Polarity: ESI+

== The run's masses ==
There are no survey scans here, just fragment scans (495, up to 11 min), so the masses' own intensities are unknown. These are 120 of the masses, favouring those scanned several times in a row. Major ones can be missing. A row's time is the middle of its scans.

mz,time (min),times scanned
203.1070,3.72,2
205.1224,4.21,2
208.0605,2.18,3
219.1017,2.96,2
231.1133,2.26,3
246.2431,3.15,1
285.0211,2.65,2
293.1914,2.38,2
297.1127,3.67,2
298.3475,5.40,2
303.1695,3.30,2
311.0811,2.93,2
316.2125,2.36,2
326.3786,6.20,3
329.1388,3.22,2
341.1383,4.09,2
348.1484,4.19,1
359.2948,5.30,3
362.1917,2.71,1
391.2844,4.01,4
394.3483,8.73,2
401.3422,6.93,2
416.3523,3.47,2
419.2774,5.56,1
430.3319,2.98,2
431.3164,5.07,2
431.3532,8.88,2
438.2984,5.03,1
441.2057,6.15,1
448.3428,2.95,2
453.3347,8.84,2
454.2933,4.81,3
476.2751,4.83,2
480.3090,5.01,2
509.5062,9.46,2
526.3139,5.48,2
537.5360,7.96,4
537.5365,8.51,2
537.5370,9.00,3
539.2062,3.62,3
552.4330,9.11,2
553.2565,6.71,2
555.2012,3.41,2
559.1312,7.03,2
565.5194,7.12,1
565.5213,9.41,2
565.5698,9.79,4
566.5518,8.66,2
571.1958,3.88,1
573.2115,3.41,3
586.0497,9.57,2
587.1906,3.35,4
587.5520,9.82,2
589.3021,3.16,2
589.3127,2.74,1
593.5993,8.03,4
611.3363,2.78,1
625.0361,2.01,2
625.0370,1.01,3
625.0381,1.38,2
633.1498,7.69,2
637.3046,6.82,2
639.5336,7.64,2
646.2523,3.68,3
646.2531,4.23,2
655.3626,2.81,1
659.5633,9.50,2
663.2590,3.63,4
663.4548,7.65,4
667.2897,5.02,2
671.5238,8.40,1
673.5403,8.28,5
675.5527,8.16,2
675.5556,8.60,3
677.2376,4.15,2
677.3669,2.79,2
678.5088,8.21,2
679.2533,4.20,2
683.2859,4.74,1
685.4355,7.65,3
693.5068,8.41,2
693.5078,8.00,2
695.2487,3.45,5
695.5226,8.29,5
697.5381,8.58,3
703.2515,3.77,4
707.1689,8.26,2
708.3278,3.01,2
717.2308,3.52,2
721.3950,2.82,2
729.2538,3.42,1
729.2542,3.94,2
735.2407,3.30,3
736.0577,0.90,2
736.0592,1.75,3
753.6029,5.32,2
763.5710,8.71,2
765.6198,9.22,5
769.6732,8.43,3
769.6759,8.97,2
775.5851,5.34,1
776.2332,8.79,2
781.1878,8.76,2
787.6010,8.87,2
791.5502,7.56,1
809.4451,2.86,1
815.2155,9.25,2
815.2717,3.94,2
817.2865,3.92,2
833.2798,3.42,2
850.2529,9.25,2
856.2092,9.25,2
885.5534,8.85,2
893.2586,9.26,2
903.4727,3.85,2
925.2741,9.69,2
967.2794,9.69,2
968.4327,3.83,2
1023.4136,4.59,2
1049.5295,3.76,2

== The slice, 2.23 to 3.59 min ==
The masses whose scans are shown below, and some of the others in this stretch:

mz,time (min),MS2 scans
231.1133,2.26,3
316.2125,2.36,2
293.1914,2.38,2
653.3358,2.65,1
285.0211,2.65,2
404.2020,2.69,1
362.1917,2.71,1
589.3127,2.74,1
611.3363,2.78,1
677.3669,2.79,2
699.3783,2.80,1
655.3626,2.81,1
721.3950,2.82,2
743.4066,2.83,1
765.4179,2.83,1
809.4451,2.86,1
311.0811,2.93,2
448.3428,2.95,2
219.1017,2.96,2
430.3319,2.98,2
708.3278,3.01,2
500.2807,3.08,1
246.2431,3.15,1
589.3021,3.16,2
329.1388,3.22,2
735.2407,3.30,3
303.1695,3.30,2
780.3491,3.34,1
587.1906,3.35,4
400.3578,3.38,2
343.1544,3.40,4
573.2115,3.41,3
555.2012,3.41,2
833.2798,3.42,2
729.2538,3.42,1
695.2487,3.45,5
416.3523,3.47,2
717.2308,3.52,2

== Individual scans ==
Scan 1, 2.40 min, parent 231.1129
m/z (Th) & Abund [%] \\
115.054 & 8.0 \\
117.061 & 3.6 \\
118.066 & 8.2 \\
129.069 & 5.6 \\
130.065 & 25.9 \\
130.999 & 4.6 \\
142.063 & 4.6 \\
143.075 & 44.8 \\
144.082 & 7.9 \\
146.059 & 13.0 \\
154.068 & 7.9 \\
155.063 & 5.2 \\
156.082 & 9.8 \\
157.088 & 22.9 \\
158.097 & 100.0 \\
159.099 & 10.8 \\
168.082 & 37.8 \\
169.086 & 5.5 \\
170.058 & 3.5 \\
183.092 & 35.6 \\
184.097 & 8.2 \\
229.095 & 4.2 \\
Tentatively Tetrahydroharman-3-carboxylic acid, CC1NC(C(=O)O)Cc2c1[nH]c1ccccc21 (C13H14N2O2, [M+H]+). A better scan would help confirm this. (p = 0.68).
Peak assignments: m/z 183.092 C12H11N2+; m/z 168.082 C12H10N+; m/z 158.097 C11H12N+; m/z 157.088 C11H11N+•; m/z 144.082 C10H10N+; m/z 130.065 C9H8N+; m/z 118.066 C8H8N+; m/z 115.054 C9H7+
Chance of each structure for C13H14N2O2 [M+H]+: 0.68 Tetrahydroharman-3-carboxylic acid, CC1NC(C(=O)O)Cc2c1[nH]c1ccccc21; 0.03 CC1c2c([nH]c3ccccc23)CNC1C(=O)O; 0.29 not listed

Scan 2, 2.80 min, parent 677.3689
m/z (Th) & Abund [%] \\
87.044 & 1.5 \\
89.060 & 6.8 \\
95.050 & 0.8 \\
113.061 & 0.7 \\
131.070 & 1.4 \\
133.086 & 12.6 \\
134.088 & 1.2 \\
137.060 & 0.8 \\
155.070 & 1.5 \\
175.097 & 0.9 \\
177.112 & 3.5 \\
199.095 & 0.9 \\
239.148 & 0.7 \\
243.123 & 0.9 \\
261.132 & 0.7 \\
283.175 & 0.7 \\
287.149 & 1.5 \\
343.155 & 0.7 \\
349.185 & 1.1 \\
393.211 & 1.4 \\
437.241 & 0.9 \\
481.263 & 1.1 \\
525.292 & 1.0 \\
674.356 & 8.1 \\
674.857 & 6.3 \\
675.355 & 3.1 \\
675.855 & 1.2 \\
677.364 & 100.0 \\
Small ions: 155.070 C8H11O3+, 137.060 C8H9O2+, 133.086 C6H13O3+, 131.070 C6H11O3+, 89.060 C4H9O2+, 87.044 C4H7O2+. Often a marker: 133.086 (polyethylene glycol unit), 89.060 (polyethylene glycol unit); isomers are possible.

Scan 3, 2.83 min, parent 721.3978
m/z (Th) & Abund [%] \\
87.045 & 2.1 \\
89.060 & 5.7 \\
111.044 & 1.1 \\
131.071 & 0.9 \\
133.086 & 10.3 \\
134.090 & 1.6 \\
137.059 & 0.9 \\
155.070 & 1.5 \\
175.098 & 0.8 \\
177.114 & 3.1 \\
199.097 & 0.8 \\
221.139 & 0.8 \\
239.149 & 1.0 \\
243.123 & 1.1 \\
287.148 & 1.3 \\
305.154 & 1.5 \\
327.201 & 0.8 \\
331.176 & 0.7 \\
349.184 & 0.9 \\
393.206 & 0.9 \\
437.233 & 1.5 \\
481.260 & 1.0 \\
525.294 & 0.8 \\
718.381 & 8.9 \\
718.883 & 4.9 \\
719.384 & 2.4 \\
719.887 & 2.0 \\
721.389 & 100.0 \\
Small ions: 133.086 C6H13O3+, 131.071 C6H11O3+, 111.044 C6H7O2+, 89.060 C4H9O2+, 87.045 C4H7O2+. Often a marker: 133.086 (polyethylene glycol unit), 89.060 (polyethylene glycol unit); isomers are possible.

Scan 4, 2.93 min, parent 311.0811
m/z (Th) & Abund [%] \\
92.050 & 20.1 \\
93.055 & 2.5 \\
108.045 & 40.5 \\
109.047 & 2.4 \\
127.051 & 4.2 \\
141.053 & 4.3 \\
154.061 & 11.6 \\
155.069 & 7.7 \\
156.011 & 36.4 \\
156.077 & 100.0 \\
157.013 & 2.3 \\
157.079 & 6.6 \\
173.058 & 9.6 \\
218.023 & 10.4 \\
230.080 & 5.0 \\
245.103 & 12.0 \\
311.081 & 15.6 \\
Likely Sulfadimethoxine, COc1cc(NS(=O)(=O)c2ccc(N)cc2)nc(OC)n1 (C12H14N4O4S, [M+H]+). (p = 0.79). Class: Benzene and substituted derivatives.
Peak assignments: m/z 311.081 precursor; m/z 245.103 C12H13N4O2+; m/z 218.023 C6H8N3O4S+; m/z 156.077 C6H10N3O2+; m/z 156.011 C6H6NO2S+; m/z 154.061 C6H8N3O2+; m/z 127.051 C5H7N2O2+; m/z 108.045 C6H6NO+; m/z 92.050 C6H6N+
Chance of each structure for C12H14N4O4S [M+H]+: 0.79 Sulfadimethoxine, COc1cc(NS(=O)(=O)c2ccc(N)cc2)nc(OC)n1; 0.09 sulphamoprine, COc1cc(OC)nc(NS(=O)(=O)c2ccc(N)cc2)n1; 0.05 Sulfadoxine, COc1ncnc(NS(=O)(=O)c2ccc(N)cc2)c1OC; 0.07 not listed

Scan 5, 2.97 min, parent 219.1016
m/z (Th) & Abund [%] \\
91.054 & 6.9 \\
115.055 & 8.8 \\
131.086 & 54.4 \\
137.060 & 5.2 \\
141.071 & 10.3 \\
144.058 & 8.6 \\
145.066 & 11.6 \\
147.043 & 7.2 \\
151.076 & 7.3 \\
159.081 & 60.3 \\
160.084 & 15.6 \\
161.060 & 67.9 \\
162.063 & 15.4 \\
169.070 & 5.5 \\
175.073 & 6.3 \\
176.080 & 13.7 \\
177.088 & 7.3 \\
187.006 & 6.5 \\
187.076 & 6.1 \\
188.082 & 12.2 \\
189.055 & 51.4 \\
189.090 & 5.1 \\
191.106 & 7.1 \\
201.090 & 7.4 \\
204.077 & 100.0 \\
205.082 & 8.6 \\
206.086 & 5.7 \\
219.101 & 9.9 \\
The ion is C13H15O3+. May be an in-source fragment. (p = 0.98).
Peak assignments: m/z 219.101 precursor; m/z 191.106 C12H15O2+; m/z 189.055 C11H9O3+; m/z 187.076 C12H11O2+; m/z 161.060 C10H9O2+; m/z 159.081 C11H11O+; m/z 151.076 C9H11O2+; m/z 145.066 C10H9O+; m/z 141.071 C11H9+; m/z 137.060 C8H9O2+; m/z 131.086 C10H11+; m/z 115.055 C9H7+; m/z 91.054 C7H7+

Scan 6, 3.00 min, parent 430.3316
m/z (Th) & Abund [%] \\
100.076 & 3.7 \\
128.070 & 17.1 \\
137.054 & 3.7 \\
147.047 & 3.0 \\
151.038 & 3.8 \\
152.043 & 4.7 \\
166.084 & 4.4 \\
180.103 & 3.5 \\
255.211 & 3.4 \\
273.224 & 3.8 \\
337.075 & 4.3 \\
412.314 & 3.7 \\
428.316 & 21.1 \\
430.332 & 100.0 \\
Tentative composition C27H44NO3+.

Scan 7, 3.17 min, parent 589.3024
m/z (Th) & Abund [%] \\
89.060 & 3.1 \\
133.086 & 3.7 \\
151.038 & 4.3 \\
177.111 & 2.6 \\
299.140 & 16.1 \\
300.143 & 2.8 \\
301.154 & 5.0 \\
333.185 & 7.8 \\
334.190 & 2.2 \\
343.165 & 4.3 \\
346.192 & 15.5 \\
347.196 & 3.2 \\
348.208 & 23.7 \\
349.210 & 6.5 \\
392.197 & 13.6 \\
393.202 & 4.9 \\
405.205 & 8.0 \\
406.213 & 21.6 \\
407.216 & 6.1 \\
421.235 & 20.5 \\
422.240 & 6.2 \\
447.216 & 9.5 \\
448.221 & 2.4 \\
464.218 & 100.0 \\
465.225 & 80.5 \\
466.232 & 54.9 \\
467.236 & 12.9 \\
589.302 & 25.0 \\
Likely formula C33H40N4O6 ([M+H]+, ion C33H41N4O6+). (p = 0.87).
Peak assignments: m/z 589.302 precursor; m/z 464.218 C26H30N3O5+; m/z 421.235 C22H33N2O6+; m/z 406.213 C24H28N3O3+; m/z 392.197 C23H26N3O3+; m/z 348.208 C22H26N3O+; m/z 346.192 C22H24N3O+; m/z 343.165 C19H23N2O4+; m/z 333.185 C23H25O2+; m/z 299.140 C17H19N2O3+
Chance of each structure for C33H40N4O6 [M+H]+: 0.13 CC=C1C(=CC2=NC(=Cc3[nH]c(CC4NC(=O)C(CC)=C4C)c(C)c3CCC(=O)O)C(CCC(=O)O)=C2C)NC(=O)C1C (in silico); 0.87 not listed

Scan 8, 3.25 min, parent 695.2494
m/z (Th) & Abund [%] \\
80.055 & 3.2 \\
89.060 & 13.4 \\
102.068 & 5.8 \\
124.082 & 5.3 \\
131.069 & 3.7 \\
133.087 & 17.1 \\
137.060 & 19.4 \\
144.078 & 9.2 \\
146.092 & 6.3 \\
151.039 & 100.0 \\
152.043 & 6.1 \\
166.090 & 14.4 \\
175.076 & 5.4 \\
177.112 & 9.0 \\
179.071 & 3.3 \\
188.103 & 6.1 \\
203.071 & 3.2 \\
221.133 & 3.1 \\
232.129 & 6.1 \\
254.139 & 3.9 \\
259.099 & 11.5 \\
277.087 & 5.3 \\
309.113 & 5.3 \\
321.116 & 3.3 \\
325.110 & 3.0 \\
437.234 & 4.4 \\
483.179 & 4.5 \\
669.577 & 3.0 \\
Tentative composition C40H39O11+. A better scan would help confirm this. (p = 0.85).
Peak assignments: m/z 483.179 C30H27O6+; m/z 309.113 C19H17O4+; m/z 277.087 C18H13O3+; m/z 175.076 C11H11O2+; m/z 151.039 C8H7O3+; m/z 137.060 C8H9O2+

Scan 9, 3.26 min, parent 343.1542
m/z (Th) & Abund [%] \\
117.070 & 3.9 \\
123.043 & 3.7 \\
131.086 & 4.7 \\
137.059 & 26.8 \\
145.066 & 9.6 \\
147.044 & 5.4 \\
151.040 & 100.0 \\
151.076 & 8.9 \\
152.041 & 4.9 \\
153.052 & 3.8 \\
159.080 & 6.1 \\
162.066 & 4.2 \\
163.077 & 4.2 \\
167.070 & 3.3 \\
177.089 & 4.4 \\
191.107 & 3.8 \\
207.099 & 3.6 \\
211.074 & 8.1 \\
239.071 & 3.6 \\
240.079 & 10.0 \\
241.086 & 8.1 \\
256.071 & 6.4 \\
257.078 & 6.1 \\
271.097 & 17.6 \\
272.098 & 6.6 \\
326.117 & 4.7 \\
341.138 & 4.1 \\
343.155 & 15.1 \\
The ion is C20H23O5+. A better scan would help confirm this. (p = 0.95).
Peak assignments: m/z 343.155 precursor; m/z 271.097 C16H15O4+; m/z 241.086 C15H13O3+; m/z 159.080 C11H11O+; m/z 151.076 C9H11O2+; m/z 151.040 C8H7O3+; m/z 147.044 C9H7O2+; m/z 145.066 C10H9O+; m/z 137.059 C8H9O2+; m/z 131.086 C10H11+

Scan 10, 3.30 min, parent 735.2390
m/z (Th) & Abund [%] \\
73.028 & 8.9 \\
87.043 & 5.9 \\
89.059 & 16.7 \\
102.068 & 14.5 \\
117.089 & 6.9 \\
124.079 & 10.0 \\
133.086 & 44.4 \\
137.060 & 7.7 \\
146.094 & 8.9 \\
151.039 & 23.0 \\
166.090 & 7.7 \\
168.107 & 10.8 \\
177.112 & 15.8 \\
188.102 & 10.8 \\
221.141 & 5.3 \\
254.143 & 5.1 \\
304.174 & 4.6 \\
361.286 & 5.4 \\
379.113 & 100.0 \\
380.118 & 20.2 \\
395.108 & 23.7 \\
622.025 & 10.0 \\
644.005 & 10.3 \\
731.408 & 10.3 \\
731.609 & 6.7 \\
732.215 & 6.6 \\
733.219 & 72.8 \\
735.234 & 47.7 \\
Small ions: 133.086 C6H13O3+, 73.028 C3H5O2+. Often a marker: 133.086 (polyethylene glycol unit); isomers are possible.

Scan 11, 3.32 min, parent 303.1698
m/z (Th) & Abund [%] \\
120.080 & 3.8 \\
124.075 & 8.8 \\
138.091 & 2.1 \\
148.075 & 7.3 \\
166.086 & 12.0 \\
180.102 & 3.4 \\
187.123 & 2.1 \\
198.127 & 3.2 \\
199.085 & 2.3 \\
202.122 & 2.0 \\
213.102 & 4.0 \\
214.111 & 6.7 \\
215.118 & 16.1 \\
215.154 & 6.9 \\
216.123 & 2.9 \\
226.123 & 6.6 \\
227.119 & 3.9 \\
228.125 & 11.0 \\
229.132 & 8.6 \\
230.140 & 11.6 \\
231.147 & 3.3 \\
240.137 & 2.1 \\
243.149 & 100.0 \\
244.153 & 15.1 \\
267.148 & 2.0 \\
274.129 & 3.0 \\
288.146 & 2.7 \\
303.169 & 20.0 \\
[M+H]+ of C17H22N2O3; a weak lead is CCC1=C(C)C(=O)NC1=Cc1[nH]c(C)c(CCC(=O)O)c1C or something close to it. (p = 0.52).
Peak assignments: m/z 303.169 precursor; m/z 243.149 C15H19N2O+; m/z 226.123 C15H16NO+; m/z 215.154 C14H19N2+; m/z 215.118 C13H15N2O+; m/z 213.102 C13H13N2O+; m/z 166.086 C9H12NO2+; m/z 124.075 C7H10NO+
Chance of each structure for C17H22N2O3 [M+H]+: 0.20 CCC1=C(C)C(=O)NC1=Cc1[nH]c(C)c(CCC(=O)O)c1C; 0.04 CCC1=C(CC)C(=Cc2[nH]cc(CCC(=O)O)c2C)NC1=O; 0.03 CCC1=C(C)C(=O)NC1=Cc1cc(C)c(CCCC(=O)O)[nH]1; 0.73 not listed

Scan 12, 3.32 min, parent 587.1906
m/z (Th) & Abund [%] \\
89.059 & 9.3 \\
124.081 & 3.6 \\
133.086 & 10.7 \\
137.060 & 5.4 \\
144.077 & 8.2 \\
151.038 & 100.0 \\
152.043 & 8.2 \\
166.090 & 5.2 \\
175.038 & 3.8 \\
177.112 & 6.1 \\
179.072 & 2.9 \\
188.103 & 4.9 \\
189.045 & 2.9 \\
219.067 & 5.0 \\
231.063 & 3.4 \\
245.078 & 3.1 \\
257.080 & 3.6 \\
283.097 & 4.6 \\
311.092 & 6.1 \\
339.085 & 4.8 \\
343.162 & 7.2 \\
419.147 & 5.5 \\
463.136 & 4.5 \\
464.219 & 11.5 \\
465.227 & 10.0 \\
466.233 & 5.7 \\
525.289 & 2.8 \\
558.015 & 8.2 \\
Small ions: 144.077 C5H10N3O2+, 133.086 C6H13O3+, 89.059 C4H9O2+.

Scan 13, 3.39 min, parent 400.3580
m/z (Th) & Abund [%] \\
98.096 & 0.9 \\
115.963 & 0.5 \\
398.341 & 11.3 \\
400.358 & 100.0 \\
Tentative composition C27H46NO+.

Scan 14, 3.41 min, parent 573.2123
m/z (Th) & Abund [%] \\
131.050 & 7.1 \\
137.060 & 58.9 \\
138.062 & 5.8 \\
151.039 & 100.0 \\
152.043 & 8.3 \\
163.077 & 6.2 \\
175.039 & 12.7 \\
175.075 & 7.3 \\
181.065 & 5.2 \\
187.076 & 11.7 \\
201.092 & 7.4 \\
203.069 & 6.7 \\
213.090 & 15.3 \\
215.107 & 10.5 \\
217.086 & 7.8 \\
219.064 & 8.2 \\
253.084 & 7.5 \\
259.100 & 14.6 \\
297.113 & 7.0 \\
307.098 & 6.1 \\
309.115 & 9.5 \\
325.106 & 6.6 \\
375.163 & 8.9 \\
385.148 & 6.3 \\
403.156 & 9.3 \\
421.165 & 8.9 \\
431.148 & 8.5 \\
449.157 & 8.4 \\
Tentative composition C33H33O9+. (p = 0.75).
Peak assignments: m/z 431.148 C26H23O6+; m/z 421.165 C25H25O6+; m/z 403.156 C25H23O5+; m/z 307.098 C19H15O4+; m/z 297.113 C18H17O4+; m/z 217.086 C13H13O3+; m/z 215.107 C14H15O2+; m/z 201.092 C13H13O2+; m/z 187.076 C12H11O2+; m/z 181.065 C13H9O+; m/z 175.075 C11H11O2+; m/z 175.039 C10H7O3+; m/z 151.039 C8H7O3+; m/z 137.060 C8H9O2+; m/z 131.050 C9H7O+

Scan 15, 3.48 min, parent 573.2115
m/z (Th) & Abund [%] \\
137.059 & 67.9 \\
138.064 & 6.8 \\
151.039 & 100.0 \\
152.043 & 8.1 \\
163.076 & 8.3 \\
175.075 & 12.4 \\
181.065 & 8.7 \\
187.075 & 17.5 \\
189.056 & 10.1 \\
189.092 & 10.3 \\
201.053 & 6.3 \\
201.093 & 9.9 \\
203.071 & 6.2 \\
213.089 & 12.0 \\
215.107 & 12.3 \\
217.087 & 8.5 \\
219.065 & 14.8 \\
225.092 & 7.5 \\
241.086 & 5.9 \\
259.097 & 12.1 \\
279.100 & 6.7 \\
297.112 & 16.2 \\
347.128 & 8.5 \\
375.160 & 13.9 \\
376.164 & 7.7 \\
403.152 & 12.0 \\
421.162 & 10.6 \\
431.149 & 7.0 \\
Tentative composition C33H33O9+. (p = 0.75).
Peak assignments: m/z 431.149 C26H23O6+; m/z 375.160 C24H23O4+; m/z 347.128 C22H19O4+; m/z 297.112 C18H17O4+; m/z 259.097 C15H15O4+; m/z 241.086 C15H13O3+; m/z 225.092 C15H13O2+; m/z 219.065 C12H11O4+; m/z 217.087 C13H13O3+; m/z 215.107 C14H15O2+; m/z 203.071 C12H11O3+; m/z 189.092 C12H13O2+; m/z 189.056 C11H9O3+; m/z 187.075 C12H11O2+; m/z 181.065 C13H9O+; m/z 175.075 C11H11O2+; m/z 163.076 C10H11O2+; m/z 151.039 C8H7O3+; m/z 137.059 C8H9O2+

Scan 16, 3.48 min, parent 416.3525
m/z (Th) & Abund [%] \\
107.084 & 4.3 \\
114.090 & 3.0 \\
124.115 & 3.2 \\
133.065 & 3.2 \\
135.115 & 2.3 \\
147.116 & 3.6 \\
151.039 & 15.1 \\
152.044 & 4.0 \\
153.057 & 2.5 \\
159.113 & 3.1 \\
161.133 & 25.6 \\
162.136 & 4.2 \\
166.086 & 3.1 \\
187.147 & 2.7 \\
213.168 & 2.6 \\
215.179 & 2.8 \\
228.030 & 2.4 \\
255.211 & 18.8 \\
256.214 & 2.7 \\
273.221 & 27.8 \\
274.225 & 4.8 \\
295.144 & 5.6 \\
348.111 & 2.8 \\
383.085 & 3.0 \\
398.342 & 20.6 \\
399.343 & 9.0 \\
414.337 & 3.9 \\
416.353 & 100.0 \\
Tentatively Tomatidine, CC1CCC2(NC1)OC1CC3C4CCC5CC(O)CCC5(C)C4CCC3(C)C1C2C (C27H45NO2, [M+H]+). A better scan would help confirm this. (p = 0.54).
Peak assignments: m/z 416.353 precursor; m/z 398.342 C27H44NO+; m/z 273.221 C19H29O+; m/z 255.211 C19H27+; m/z 166.086 C9H12NO2+; m/z 161.133 C12H17+; m/z 133.065 C9H9O+
Chance of each structure for C27H45NO2 [M+H]+: 0.54 Tomatidine, CC1CCC2(NC1)OC1CC3C4CCC5CC(O)CCC5(C)C4CCC3(C)C1C2C; 0.04 Teinemine, CC1CCC(C(C)C2C(O)CC3C4CC=C5CC(O)CCC5(C)C4CCC32C)NC1; 0.04 CC1C2C(CC3C4CCC5CC(O)CCC5(C)C4CCC32C)OC12CCCCN2C; 0.38 not listed

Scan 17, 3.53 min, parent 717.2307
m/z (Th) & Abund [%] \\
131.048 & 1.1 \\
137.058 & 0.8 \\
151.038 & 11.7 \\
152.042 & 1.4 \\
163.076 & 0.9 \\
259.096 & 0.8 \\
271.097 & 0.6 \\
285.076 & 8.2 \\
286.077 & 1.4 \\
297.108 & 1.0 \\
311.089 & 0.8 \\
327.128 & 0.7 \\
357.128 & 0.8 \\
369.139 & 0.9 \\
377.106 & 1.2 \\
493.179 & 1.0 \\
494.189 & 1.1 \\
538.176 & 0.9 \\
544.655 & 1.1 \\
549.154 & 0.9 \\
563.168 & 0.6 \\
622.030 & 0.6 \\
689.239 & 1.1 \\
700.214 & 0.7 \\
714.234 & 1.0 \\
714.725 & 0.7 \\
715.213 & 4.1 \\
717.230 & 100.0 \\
The ion is C40H38NaO11+. Another ion of the same compound would help confirm this.

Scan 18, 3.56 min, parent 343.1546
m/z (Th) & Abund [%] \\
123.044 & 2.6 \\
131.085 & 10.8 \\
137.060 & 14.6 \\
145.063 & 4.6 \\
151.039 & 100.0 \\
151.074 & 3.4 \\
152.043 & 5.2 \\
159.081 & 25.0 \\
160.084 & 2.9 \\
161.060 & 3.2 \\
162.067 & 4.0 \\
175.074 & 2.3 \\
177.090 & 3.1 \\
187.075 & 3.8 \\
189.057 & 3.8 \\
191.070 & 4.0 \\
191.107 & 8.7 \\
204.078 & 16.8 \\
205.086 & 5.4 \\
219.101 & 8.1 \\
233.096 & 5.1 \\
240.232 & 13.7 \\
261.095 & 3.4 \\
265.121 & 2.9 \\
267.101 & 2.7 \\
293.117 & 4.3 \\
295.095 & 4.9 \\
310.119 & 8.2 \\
The ion is C20H23O5+. (p = 1.00).
Peak assignments: m/z 293.117 C19H17O3+; m/z 233.096 C17H13O+; m/z 205.086 C12H13O3+; m/z 204.078 C12H12O3+•; m/z 191.107 C12H15O2+; m/z 191.070 C11H11O3+; m/z 159.081 C11H11O+; m/z 151.039 C8H7O3+; m/z 137.060 C8H9O2+; m/z 131.085 C10H11+

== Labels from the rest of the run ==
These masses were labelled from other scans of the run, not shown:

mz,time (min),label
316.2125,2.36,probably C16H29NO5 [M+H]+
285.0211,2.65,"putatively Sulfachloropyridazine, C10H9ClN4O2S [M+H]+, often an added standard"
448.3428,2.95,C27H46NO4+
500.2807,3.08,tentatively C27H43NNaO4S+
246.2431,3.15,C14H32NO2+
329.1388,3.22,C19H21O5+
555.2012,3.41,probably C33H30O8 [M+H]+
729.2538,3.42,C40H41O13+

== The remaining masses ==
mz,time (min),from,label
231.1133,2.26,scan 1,"tentatively Tetrahydroharman-3-carboxylic acid, C13H14N2O2 [M+H]+"
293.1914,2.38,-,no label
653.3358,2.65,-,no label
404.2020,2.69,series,"likely a PEG-type polymer or detergent, in a series 44.026 Da apart in neutral mass"
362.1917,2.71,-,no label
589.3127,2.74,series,"likely a PEG-type polymer or detergent, in a series 44.026 Da apart in neutral mass"
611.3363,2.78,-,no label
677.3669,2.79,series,"likely a PEG-type polymer or detergent, in a series 44.026 Da apart in neutral mass"
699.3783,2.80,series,"likely a PEG-type polymer or detergent, in a series 44.026 Da apart in neutral mass"
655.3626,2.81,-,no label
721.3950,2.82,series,"likely a PEG-type polymer or detergent, in a series 44.026 Da apart in neutral mass"
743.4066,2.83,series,"likely a PEG-type polymer or detergent, in a series 44.026 Da apart in neutral mass"
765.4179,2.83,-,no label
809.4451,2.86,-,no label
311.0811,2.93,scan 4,"likely Sulfadimethoxine, C12H14N4O4S [M+H]+, often an added standard"
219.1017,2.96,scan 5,probably C13H15O3+
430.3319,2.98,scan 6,tentatively C27H44NO3+
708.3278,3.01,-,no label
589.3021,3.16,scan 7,probably C33H40N4O6 [M+H]+
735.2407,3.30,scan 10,no label
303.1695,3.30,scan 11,"tentatively CCC1=C(C)C(=O)NC1=Cc1[nH]c(C)c(CCC(=O)O)c1C or an isomer, C17H22N2O3 [M+H]+"
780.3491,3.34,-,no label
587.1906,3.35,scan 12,no label
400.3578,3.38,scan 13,tentatively C27H46NO+
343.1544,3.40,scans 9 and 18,probably C20H23O5+
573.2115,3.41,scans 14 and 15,tentatively C33H33O9+
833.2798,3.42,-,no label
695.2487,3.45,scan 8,tentatively C40H39O11+
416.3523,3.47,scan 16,"tentatively Tomatidine, C27H45NO2 [M+H]+"
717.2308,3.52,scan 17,probably C40H38NaO11+